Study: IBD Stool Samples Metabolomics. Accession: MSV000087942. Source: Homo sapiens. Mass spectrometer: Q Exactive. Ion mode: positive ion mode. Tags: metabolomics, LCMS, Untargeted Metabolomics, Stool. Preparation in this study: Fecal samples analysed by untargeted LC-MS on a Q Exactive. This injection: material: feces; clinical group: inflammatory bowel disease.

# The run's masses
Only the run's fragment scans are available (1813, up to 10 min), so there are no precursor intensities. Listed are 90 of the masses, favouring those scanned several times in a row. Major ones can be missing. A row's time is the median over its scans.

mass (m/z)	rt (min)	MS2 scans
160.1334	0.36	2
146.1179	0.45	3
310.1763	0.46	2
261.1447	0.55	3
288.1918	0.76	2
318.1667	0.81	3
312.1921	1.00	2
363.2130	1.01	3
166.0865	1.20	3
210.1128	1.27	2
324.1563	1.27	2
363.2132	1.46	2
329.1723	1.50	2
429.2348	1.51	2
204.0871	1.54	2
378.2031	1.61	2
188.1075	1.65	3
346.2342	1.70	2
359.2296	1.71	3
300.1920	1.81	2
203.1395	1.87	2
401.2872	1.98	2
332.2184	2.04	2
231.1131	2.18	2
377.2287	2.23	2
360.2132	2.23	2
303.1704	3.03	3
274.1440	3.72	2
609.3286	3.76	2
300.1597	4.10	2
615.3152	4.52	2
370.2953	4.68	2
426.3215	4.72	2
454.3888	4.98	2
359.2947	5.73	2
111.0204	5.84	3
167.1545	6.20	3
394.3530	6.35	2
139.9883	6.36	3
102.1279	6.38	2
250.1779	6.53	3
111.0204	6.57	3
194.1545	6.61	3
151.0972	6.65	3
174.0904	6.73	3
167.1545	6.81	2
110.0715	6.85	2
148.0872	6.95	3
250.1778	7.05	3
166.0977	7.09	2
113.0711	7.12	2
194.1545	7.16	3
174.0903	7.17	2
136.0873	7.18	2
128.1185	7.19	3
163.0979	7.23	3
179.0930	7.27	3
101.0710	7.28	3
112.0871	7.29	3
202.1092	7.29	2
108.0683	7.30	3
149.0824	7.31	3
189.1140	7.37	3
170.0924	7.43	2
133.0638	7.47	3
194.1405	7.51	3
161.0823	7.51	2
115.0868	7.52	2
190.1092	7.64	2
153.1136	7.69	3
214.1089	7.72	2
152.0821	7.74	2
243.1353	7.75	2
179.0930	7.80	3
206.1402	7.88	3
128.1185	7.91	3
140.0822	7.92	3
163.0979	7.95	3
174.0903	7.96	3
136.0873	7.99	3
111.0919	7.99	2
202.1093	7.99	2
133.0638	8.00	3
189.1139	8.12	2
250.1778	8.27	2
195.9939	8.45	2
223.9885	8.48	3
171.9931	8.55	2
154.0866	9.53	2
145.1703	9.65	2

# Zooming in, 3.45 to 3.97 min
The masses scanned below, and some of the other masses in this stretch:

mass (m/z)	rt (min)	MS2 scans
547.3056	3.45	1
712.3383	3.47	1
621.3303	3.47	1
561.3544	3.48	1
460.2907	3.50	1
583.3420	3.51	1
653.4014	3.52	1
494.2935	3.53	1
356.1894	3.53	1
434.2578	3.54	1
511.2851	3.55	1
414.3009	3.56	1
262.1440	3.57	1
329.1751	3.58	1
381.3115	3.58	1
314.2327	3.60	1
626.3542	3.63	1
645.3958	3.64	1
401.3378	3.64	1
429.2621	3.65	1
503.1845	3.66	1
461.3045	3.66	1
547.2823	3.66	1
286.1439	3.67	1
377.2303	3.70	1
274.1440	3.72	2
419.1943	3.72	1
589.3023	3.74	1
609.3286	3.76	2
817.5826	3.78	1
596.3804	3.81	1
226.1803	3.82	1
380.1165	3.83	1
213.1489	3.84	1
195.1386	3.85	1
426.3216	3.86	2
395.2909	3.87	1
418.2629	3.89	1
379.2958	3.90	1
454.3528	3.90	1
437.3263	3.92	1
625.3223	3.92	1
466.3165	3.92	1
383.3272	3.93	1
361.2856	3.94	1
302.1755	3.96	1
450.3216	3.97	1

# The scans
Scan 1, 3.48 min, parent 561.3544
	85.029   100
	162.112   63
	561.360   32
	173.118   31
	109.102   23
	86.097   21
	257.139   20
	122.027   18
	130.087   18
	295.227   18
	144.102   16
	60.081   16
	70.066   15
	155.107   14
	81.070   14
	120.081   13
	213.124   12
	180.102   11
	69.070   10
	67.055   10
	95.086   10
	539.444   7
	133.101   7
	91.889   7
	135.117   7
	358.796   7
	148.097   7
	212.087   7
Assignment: Candidate ion formulas, none certain: C31H49N2O7+, score 0.74. Under C31H49N2O7+: fragments: 295.227 C18H31O3+, 257.139 C13H21O5+, 213.124 C10H17N2O3+, 180.102 C10H14NO2+, 173.118 C9H17O3+, 162.112 C7H16NO3+, 155.107 C9H15O2+, 148.097 C6H14NO3+, 144.102 C7H14NO2+, 135.117 C10H15+, 133.101 C10H13+, 130.087 C6H12NO2+, 120.081 C8H10N+, 109.102 C8H13+, 95.086 C7H11+, 86.097 C5H12N+, 85.029 C4H5O2+, 81.070 C6H9+, 70.066 C4H8N+, 69.070 C5H9+, 67.055 C5H7+, 60.081 C3H10N+.

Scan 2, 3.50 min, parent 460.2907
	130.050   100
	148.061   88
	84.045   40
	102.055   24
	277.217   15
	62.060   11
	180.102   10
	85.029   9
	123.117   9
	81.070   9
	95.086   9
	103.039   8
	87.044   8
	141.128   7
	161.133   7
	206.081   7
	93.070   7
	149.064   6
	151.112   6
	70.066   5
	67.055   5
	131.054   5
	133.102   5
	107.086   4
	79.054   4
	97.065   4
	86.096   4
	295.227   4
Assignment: Ion C23H42NO8+, likely [M+H]+ of C23H41NO8; structure open. (p = 0.90). Class: Carboxylic acids and derivatives.
Peak formulas, by exact mass:
  62.060 C2H8NO+
  67.055 C5H7+
  70.066 C4H8N+
  79.054 C6H7+
  81.070 C6H9+
  84.045 C4H6NO+
  85.029 C4H5O2+
  86.096 C5H12N+
  87.044 C4H7O2+
  93.070 C7H9+
  95.086 C7H11+
  97.065 C6H9O+
  102.055 C4H8NO2+
  103.039 C4H7O3+
  107.086 C8H11+
  123.117 C9H15+
  130.050 C5H8NO3+
  133.102 C10H13+
  141.128 C9H17O+
  148.061 C5H10NO4+
  151.112 C10H15O+
  161.133 C12H17+
  180.102 C10H14NO2+
  206.081 C11H12NO3+
  277.217 C18H29O2+ (loss of C5H13NO6)

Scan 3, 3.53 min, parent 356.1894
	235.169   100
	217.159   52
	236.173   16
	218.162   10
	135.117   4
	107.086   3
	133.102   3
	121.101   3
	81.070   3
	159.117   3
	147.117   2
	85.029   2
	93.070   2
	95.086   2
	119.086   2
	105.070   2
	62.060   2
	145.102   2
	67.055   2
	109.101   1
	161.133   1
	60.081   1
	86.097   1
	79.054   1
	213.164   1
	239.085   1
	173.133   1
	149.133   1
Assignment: Best ion formula, uncertain: C18H30NO4S+. (p = 0.82).
Peak formulas, by exact mass:
  217.159 C15H21O+ (loss of C3H9NO3S)
  235.169 C15H23O2+ (loss of C3H7NO2S)

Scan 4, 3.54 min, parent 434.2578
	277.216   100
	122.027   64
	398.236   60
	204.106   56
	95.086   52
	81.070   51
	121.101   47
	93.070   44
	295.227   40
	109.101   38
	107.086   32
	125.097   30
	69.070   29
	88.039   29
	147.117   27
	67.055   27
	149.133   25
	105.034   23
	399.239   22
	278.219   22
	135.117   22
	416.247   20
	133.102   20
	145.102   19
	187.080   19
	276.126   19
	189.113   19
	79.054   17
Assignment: Ion C21H40NO6S+, likely [M+H]+ of C21H39NO6S; structure open. (p = 0.94).
Peak formulas, by exact mass:
  67.055 C5H7+
  69.070 C5H9+
  79.054 C6H7+
  81.070 C6H9+
  88.039 C3H6NO2+
  93.070 C7H9+
  95.086 C7H11+
  105.034 C7H5O+
  107.086 C8H11+
  109.101 C8H13+
  121.101 C9H13+
  122.027 C3H8NO2S+
  125.097 C8H13O+
  133.102 C10H13+
  135.117 C10H15+
  145.102 C11H13+
  147.117 C11H15+
  149.133 C11H17+
  187.080 C9H15O2S+
  189.113 C9H17O4+
  204.106 C9H18NO2S+
  276.126 C12H22NO4S+ (loss of C9H18O2)
  277.216 C18H29O2+
  295.227 C18H31O3+ (loss of C3H9NO3S)
  398.236 C21H36NO4S+ (loss of 2 H2O)
  416.247 C21H38NO5S+ (loss of H2O)

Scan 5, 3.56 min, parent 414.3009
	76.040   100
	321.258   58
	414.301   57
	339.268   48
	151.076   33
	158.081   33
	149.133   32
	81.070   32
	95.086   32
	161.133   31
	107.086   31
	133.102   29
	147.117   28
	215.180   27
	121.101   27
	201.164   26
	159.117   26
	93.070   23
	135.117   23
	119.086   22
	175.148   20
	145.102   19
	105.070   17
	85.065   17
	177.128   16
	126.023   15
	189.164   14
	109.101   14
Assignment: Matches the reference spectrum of Glycoursodeoxycholic acid. Formula C26H43NO5, ion [M+H-2H2O]+, structure CC(CCC(=O)NCC(=O)O)C1CCC2C3C(O)CC4CC(O)CCC4(C)C3CCC12C. Ambiguous: glycodeoxycholic acid (CC(CCC(=O)NCC(=O)O)C1CCC2C3CCC4CC(O)CCC4(C)C3CC(O)C12C) fits too.
Peak formulas, by exact mass:
  76.040 C2H6NO2+
  81.070 C6H9+
  85.065 C5H9O+
  93.070 C7H9+
  95.086 C7H11+
  105.070 C8H9+
  107.086 C8H11+
  109.101 C8H13+
  119.086 C9H11+
  121.101 C9H13+
  133.102 C10H13+
  135.117 C10H15+
  145.102 C11H13+
  147.117 C11H15+
  149.133 C11H17+
  158.081 C7H12NO3+
  159.117 C12H15+
  161.133 C12H17+
  175.148 C13H19+
  177.128 C12H17O+
  189.164 C14H21+
  201.164 C15H21+
  215.180 C16H23+ (loss of C10H17NO3)
  321.258 C24H33+ (loss of C2H7NO3)
  339.268 C24H35O+ (loss of C2H5NO2)
  414.301 C26H40NO3+ (precursor)

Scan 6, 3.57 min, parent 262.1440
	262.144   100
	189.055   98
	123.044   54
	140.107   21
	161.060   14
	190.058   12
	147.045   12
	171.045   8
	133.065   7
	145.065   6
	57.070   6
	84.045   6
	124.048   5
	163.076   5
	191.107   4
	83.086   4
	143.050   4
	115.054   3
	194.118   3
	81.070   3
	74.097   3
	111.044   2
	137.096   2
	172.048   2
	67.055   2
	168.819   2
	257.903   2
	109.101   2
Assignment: Ion C15H20NO3+, likely [M+H]+ of C15H19NO3; structure open. (p = 0.97). Class: Phenols.
Possible structures for C15H19NO3 [M+H]+ (probability):
  CC(C)CNC(=O)C=CC=Cc1ccc(O)c(O)c1 (in silico) (20%)
  not listed (80%)
Peak formulas, by exact mass:
  57.070 C4H9+
  84.045 C4H6NO+ (loss of C11H14O2)
  123.044 C7H7O2+ (loss of C8H13NO)
  133.065 C9H9O+ (loss of C6H11NO2)
  140.107 C8H14NO+ (loss of C7H6O2)
  145.065 C10H9O+ (loss of C5H11NO2)
  147.045 C9H7O2+ (loss of C6H13NO)
  161.060 C10H9O2+ (loss of C5H11NO)
  163.076 C10H11O2+ (loss of C5H9NO)
  189.055 C11H9O3+ (loss of C4H11N)
  191.107 C12H15O2+ (loss of C3H5NO)
  262.144 C15H20NO3+ (precursor)

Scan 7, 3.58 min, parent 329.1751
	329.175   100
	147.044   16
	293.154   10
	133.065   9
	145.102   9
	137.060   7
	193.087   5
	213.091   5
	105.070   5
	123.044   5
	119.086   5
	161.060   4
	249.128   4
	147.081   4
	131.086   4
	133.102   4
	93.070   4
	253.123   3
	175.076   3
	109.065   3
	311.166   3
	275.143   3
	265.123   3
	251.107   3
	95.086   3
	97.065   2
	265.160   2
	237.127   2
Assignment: Precursor ion composition C20H25O4+; no structure assigned.
Peak formulas, by exact mass:
  93.070 C7H9+
  95.086 C7H11+
  97.065 C6H9O+
  105.070 C8H9+
  109.065 C7H9O+
  119.086 C9H11+
  123.044 C7H7O2+
  131.086 C10H11+ (loss of C10H14O4)
  133.065 C9H9O+ (loss of C11H16O3)
  133.102 C10H13+ (loss of C10H12O4)
  137.060 C8H9O2+ (loss of C12H16O2)
  145.102 C11H13+ (loss of C9H12O4)
  147.044 C9H7O2+ (loss of C11H18O2)
  147.081 C10H11O+ (loss of C10H14O3)
  161.060 C10H9O2+ (loss of C10H16O2)
  175.076 C11H11O2+ (loss of C9H14O2)
  193.087 C11H13O3+ (loss of C9H12O)
  213.091 C14H13O2+ (loss of C6H12O2)
  237.127 C17H17O+ (loss of C3H8O3)
  249.128 C18H17O+
  251.107 C17H15O2+
  253.123 C17H17O2+ (loss of C3H8O2)
  265.123 C18H17O2+
  265.160 C19H21O+ (loss of CH2O2 + H2O)
  275.143 C20H19O+ (loss of 3 H2O)
  293.154 C20H21O2+ (loss of 2 H2O)
  311.166 C20H23O3+ (loss of H2O)
  329.175 C20H25O4+ (precursor)

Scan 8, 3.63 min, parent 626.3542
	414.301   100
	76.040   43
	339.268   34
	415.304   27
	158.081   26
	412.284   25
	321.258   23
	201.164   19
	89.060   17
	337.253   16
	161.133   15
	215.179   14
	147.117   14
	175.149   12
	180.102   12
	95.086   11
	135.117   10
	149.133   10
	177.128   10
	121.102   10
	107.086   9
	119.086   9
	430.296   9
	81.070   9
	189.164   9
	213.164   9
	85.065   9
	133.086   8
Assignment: Ion C32H52NO11+, likely [M+H]+ of C32H51NO11; structure open. (p = 0.93).
Possible structures for C32H51NO11 [M+H]+ (probability):
  Glycochenodeoxycholic acid 3-glucuronide, CC(CCC(=O)NCC(=O)O)C1CCC2C3C(O)CC4CC(OC5OC(C(=O)O)C(O)C(O)C5O)CCC4(C)C3CCC12C (17%)
  CC(CCC(=O)NCC(=O)O)C1CCC2C3CCC4CC(OC5OC(C(=O)O)C(O)C(O)C5O)CCC4(C)C3CC(O)C12C (in silico) (12%)
  not listed (71%)
Peak formulas, by exact mass:
  76.040 C2H6NO2+
  81.070 C6H9+
  85.065 C5H9O+
  89.060 C4H9O2+
  95.086 C7H11+
  107.086 C8H11+
  119.086 C9H11+
  121.102 C9H13+
  133.086 C6H13O3+
  135.117 C10H15+
  147.117 C11H15+
  149.133 C11H17+
  158.081 C7H12NO3+
  161.133 C12H17+
  175.149 C13H19+
  177.128 C12H17O+
  180.102 C10H14NO2+
  189.164 C14H21+
  201.164 C15H21+
  213.164 C16H21+
  215.179 C16H23+
  321.258 C24H33+
  337.253 C24H33O+
  339.268 C24H35O+
  412.284 C26H38NO3+
  414.301 C26H40NO3+
  430.296 C26H40NO4+ (loss of C6H12O7)

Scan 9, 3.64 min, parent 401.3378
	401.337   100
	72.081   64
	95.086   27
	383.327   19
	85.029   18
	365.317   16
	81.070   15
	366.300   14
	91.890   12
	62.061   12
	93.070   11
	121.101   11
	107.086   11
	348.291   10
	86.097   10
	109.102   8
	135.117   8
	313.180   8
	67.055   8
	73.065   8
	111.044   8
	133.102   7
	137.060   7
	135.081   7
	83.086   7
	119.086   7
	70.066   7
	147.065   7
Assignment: Ion C22H45N2O4+, likely [M+H]+ of C22H44N2O4; structure open. (p = 0.89).
Peak formulas, by exact mass:
  62.061 C2H8NO+
  67.055 C5H7+
  70.066 C4H8N+
  72.081 C4H10N+
  73.065 C4H9O+
  81.070 C6H9+
  83.086 C6H11+
  85.029 C4H5O2+
  86.097 C5H12N+
  93.070 C7H9+
  95.086 C7H11+
  107.086 C8H11+
  109.102 C8H13+
  111.044 C6H7O2+
  119.086 C9H11+
  121.101 C9H13+
  133.102 C10H13+
  135.081 C9H11O+
  135.117 C10H15+
  137.060 C8H9O2+
  147.065 C6H11O4+
  348.291 C22H38NO2+ (loss of 2 H2O + NH3)
  365.317 C22H41N2O2+ (loss of 2 H2O)
  366.300 C22H40NO3+ (loss of H2O + NH3)
  383.327 C22H43N2O3+ (loss of H2O)
  401.337 C22H45N2O4+ (precursor)

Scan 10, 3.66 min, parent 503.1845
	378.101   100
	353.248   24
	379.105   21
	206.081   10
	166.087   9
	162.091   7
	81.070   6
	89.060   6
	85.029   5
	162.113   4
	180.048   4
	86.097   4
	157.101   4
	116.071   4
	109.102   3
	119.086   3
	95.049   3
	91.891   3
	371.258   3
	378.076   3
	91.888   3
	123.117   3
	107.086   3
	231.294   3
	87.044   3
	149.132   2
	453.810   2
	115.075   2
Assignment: Low-mass fragments fit 89.060 C4H9O2+, 85.029 C4H5O2+, 81.070 C6H9+.

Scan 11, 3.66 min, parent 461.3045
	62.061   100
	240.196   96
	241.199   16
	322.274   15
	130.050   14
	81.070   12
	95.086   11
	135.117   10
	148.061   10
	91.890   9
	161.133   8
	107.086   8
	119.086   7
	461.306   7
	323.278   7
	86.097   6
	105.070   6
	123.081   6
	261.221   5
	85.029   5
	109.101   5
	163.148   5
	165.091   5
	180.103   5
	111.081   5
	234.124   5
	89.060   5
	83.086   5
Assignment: Candidate ion formulas, none certain: C23H45N2O5S+, score 0.40. Low-mass fragments fit 163.148 C12H19+, 161.133 C12H17+, 148.061 C5H10NO4+, 135.117 C10H15+, 130.050 C5H8NO3+, 123.081 C8H11O+, 119.086 C9H11+, 109.101 C8H13+, 107.086 C8H11+, 105.070 C8H9+, 95.086 C7H11+, 86.097 C5H12N+, 85.029 C4H5O2+, 81.070 C6H9+, 62.061 C2H8NO+.

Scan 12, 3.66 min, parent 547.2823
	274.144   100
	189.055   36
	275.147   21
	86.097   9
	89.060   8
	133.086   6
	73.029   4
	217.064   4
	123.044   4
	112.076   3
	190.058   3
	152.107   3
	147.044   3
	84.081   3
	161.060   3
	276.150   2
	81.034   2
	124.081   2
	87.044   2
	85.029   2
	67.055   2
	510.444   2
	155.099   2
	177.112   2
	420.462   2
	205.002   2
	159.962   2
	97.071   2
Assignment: Ion formula C32H39N2O6+; adduct and structure open. (p = 0.90).
Peak formulas, by exact mass:
  73.029 C3H5O2+
  86.097 C5H12N+
  189.055 C11H9O3+
  217.064 C16H9O+
  274.144 C16H20NO3+

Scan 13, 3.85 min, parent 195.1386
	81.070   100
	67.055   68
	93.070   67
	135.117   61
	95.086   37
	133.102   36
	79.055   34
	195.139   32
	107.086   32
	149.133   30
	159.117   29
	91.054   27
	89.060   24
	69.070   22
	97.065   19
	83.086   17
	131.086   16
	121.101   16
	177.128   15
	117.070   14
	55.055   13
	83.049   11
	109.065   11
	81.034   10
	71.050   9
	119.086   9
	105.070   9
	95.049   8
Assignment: Ion formula C12H19O2+; adduct and structure open. (p = 1.00).
Peak formulas, by exact mass:
  55.055 C4H7+ (loss of C8H12O2)
  67.055 C5H7+ (loss of C7H12O2)
  69.070 C5H9+ (loss of C7H10O2)
  71.050 C4H7O+ (loss of C8H12O)
  79.055 C6H7+ (loss of C6H12O2)
  81.034 C5H5O+ (loss of C7H14O)
  81.070 C6H9+ (loss of C6H10O2)
  83.049 C5H7O+ (loss of C7H12O)
  83.086 C6H11+ (loss of C6H8O2)
  91.054 C7H7+ (loss of C5H12O2)
  93.070 C7H9+ (loss of C5H10O2)
  95.049 C6H7O+ (loss of C6H12O)
  95.086 C7H11+ (loss of C5H8O2)
  97.065 C6H9O+ (loss of C6H10O)
  105.070 C8H9+ (loss of C4H10O2)
  107.086 C8H11+ (loss of C4H8O2)
  109.065 C7H9O+ (loss of C5H10O)
  117.070 C9H9+
  119.086 C9H11+ (loss of C3H8O2)
  121.101 C9H13+ (loss of C3H6O2)
  131.086 C10H11+
  133.102 C10H13+ (loss of C2H6O2)
  135.117 C10H15+ (loss of C2H4O2)
  149.133 C11H17+ (loss of CH2O2)
  159.117 C12H15+ (loss of 2 H2O)
  177.128 C12H17O+ (loss of H2O)
  195.139 C12H19O2+ (precursor)

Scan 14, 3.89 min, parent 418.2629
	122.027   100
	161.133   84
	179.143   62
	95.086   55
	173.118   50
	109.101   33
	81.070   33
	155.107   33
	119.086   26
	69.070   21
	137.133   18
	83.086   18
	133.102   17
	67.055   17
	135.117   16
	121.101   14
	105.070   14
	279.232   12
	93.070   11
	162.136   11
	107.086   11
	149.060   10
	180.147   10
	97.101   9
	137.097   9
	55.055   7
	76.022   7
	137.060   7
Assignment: Ion C21H40NO5S+, likely [M+H]+ of C21H39NO5S; structure open. (p = 0.96).
Peak formulas, by exact mass:
  55.055 C4H7+
  67.055 C5H7+
  69.070 C5H9+
  76.022 C2H6NS+
  81.070 C6H9+
  83.086 C6H11+
  93.070 C7H9+
  95.086 C7H11+
  97.101 C7H13+
  105.070 C8H9+
  107.086 C8H11+
  109.101 C8H13+
  119.086 C9H11+
  121.101 C9H13+
  122.027 C3H8NO2S+
  133.102 C10H13+
  135.117 C10H15+
  137.060 C8H9O2+
  137.097 C9H13O+
  137.133 C10H17+
  149.060 C9H9O2+
  155.107 C9H15O2+
  161.133 C12H17+
  173.118 C9H17O3+
  179.143 C12H19O+
  279.232 C18H31O2+ (loss of C3H9NO3S)

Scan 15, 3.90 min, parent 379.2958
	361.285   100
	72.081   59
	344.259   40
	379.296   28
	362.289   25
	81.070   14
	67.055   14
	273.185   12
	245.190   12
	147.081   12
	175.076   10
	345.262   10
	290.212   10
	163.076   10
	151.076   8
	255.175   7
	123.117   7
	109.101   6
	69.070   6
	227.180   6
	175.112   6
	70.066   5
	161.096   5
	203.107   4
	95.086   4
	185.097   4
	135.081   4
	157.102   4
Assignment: Ion C22H39N2O3+, likely [M+H]+ of C22H38N2O3; structure open. (p = 0.89).
Peak formulas, by exact mass:
  67.055 C5H7+
  69.070 C5H9+
  70.066 C4H8N+
  72.081 C4H10N+
  81.070 C6H9+
  95.086 C7H11+
  109.101 C8H13+
  123.117 C9H15+
  147.081 C10H11O+
  151.076 C9H11O2+
  161.096 C11H13O+
  163.076 C10H11O2+
  175.076 C11H11O2+
  175.112 C12H15O+
  203.107 C13H15O2+
  245.190 C17H25O+ (loss of C5H14N2O2)
  290.212 C18H28NO2+ (loss of C4H11NO)
  344.259 C22H34NO2+ (loss of H2O + NH3)
  361.285 C22H37N2O2+ (loss of H2O)
  379.296 C22H39N2O3+ (precursor)

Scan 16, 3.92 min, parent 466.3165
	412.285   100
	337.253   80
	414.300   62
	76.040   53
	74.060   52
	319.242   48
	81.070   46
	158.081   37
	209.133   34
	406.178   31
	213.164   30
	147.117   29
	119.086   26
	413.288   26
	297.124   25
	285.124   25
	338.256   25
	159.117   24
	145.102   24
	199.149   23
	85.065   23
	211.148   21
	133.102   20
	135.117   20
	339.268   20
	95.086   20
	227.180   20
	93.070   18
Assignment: Formula C26H43NO6, ion [M+H]+. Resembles glycocholic acid (C(C)(CCC(O)=NCC(=O)O)C1CCC2C3C(O)CC4CC(O)CCC4(C)C3CC(O)C12C) but not peak for peak; possibly an isomer. Class: Lipids and lipid-like molecules / Steroids and steroid derivatives.
Peak formulas, by exact mass:
  76.040 C2H6NO2+
  81.070 C6H9+
  85.065 C5H9O+
  93.070 C7H9+
  95.086 C7H11+
  119.086 C9H11+
  133.102 C10H13+
  135.117 C10H15+
  145.102 C11H13+
  147.117 C11H15+
  158.081 C7H12NO3+
  159.117 C12H15+
  199.149 C15H19+
  209.133 C16H17+
  211.148 C16H19+
  213.164 C16H21+
  227.180 C17H23+
  319.242 C24H31+
  337.253 C24H33O+
  412.285 C26H38NO3+ (loss of 3 H2O)

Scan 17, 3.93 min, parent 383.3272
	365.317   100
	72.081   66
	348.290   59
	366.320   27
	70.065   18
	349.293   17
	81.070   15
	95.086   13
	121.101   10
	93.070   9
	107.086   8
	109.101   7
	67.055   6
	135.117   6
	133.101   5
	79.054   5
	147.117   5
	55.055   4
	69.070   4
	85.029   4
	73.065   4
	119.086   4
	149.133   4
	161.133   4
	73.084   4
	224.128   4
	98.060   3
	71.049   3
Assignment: Ion C22H43N2O3+, likely [M+H]+ of C22H42N2O3; structure open. (p = 0.96).
Peak formulas, by exact mass:
  55.055 C4H7+
  67.055 C5H7+
  69.070 C5H9+
  70.065 C4H8N+
  72.081 C4H10N+
  73.065 C4H9O+
  79.054 C6H7+
  81.070 C6H9+
  85.029 C4H5O2+
  93.070 C7H9+
  95.086 C7H11+
  107.086 C8H11+
  109.101 C8H13+
  119.086 C9H11+
  121.101 C9H13+
  133.101 C10H13+
  135.117 C10H15+
  147.117 C11H15+
  348.290 C22H38NO2+ (loss of H2O + NH3)
  365.317 C22H41N2O2+ (loss of H2O)

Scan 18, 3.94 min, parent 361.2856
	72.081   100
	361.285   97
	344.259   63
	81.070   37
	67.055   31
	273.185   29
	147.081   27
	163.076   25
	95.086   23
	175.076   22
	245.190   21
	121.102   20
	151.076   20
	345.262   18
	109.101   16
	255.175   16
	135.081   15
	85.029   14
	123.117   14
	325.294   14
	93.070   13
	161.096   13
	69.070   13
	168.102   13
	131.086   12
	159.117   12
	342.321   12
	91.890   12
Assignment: Appears at about the same time as scan 15, and the two masses fit one molecule, C22H38N2O3, as [M+H]+ there and [M+H-H2O]+ here. The ion is then C22H37N2O2+.
Peak formulas, by exact mass:
  67.055 C5H7+
  69.070 C5H9+
  72.081 C4H10N+
  81.070 C6H9+
  85.029 C4H5O2+
  93.070 C7H9+
  95.086 C7H11+
  109.101 C8H13+
  121.102 C9H13+
  123.117 C9H15+
  131.086 C10H11+
  135.081 C9H11O+
  147.081 C10H11O+
  151.076 C9H11O2+
  159.117 C12H15+
  161.096 C11H13O+
  163.076 C10H11O2+ (loss of C12H26N2)
  168.102 C9H14NO2+ (loss of C13H23N)
  175.076 C11H11O2+ (loss of C11H26N2)
  245.190 C17H25O+ (loss of C5H12N2O)
  273.185 C18H25O2+ (loss of C4H12N2)
  344.259 C22H34NO2+ (loss of NH3)
  361.285 C22H37N2O2+ (precursor)

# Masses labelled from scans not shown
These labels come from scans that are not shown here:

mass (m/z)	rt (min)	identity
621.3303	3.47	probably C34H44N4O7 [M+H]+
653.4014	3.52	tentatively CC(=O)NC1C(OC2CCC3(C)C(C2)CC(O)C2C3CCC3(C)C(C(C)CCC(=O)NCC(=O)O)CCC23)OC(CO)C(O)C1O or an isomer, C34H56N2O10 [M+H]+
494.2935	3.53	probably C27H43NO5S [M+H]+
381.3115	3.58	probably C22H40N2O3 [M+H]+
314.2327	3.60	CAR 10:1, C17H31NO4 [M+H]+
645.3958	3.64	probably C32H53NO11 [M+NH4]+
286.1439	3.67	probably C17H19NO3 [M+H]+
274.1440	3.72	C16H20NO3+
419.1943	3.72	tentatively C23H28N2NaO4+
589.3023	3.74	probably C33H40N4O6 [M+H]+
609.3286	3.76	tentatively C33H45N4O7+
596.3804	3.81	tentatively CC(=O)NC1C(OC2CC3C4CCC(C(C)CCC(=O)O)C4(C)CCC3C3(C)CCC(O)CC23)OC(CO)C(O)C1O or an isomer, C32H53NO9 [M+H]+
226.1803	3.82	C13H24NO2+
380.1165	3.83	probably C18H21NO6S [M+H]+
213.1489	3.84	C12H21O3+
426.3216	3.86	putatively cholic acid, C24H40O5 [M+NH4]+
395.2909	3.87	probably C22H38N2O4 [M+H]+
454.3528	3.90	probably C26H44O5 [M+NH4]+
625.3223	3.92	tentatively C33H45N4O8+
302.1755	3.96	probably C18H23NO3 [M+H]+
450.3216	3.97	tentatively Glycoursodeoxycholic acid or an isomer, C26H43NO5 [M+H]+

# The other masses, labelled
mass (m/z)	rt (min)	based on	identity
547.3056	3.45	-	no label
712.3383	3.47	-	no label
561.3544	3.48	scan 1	no label
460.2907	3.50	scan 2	probably C23H41NO8 [M+H]+
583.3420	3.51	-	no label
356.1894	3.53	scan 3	tentatively C18H30NO4S+
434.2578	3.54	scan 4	probably C21H39NO6S [M+H]+
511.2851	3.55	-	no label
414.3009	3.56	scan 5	putatively Glycoursodeoxycholic acid or an isomer, C26H43NO5 [M+H-2H2O]+
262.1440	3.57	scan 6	probably C15H19NO3 [M+H]+
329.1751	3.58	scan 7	C20H25O4+
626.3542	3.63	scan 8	probably C32H51NO11 [M+H]+
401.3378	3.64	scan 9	probably C22H44N2O4 [M+H]+
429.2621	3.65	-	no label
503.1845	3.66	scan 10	no label
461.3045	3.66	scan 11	no label
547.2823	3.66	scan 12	C32H39N2O6+
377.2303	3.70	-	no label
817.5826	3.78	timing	probably [2M+H]+ of the molecule that gives 426.3216 (putatively cholic acid)
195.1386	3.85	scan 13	C12H19O2+
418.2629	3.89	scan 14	probably C21H39NO5S [M+H]+
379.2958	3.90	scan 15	probably C22H38N2O3 [M+H]+
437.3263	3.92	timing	probably [M+H]+ of the molecule that gives 454.3528 (C26H44O5)
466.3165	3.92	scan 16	tentatively glycocholic acid or an isomer, C26H43NO6 [M+H]+
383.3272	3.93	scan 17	probably C22H42N2O3 [M+H]+
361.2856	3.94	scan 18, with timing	probably [M+H-H2O]+ of the molecule that gives 379.2958 (C22H38N2O3)

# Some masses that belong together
- At 3.86 min, 2 masses probably come from one molecule, putatively cholic acid (C24H40O5): 426.3216 [M+NH4]+ and 817.5826 [2M+H]+.
- At 3.90 min, 2 masses probably come from one molecule, C22H38N2O3: 379.2958 [M+H]+ and 361.2856 [M+H-H2O]+.
- At 3.90 min, 2 masses probably come from one molecule, C26H44O5: 454.3528 [M+NH4]+ and 437.3263 [M+H]+.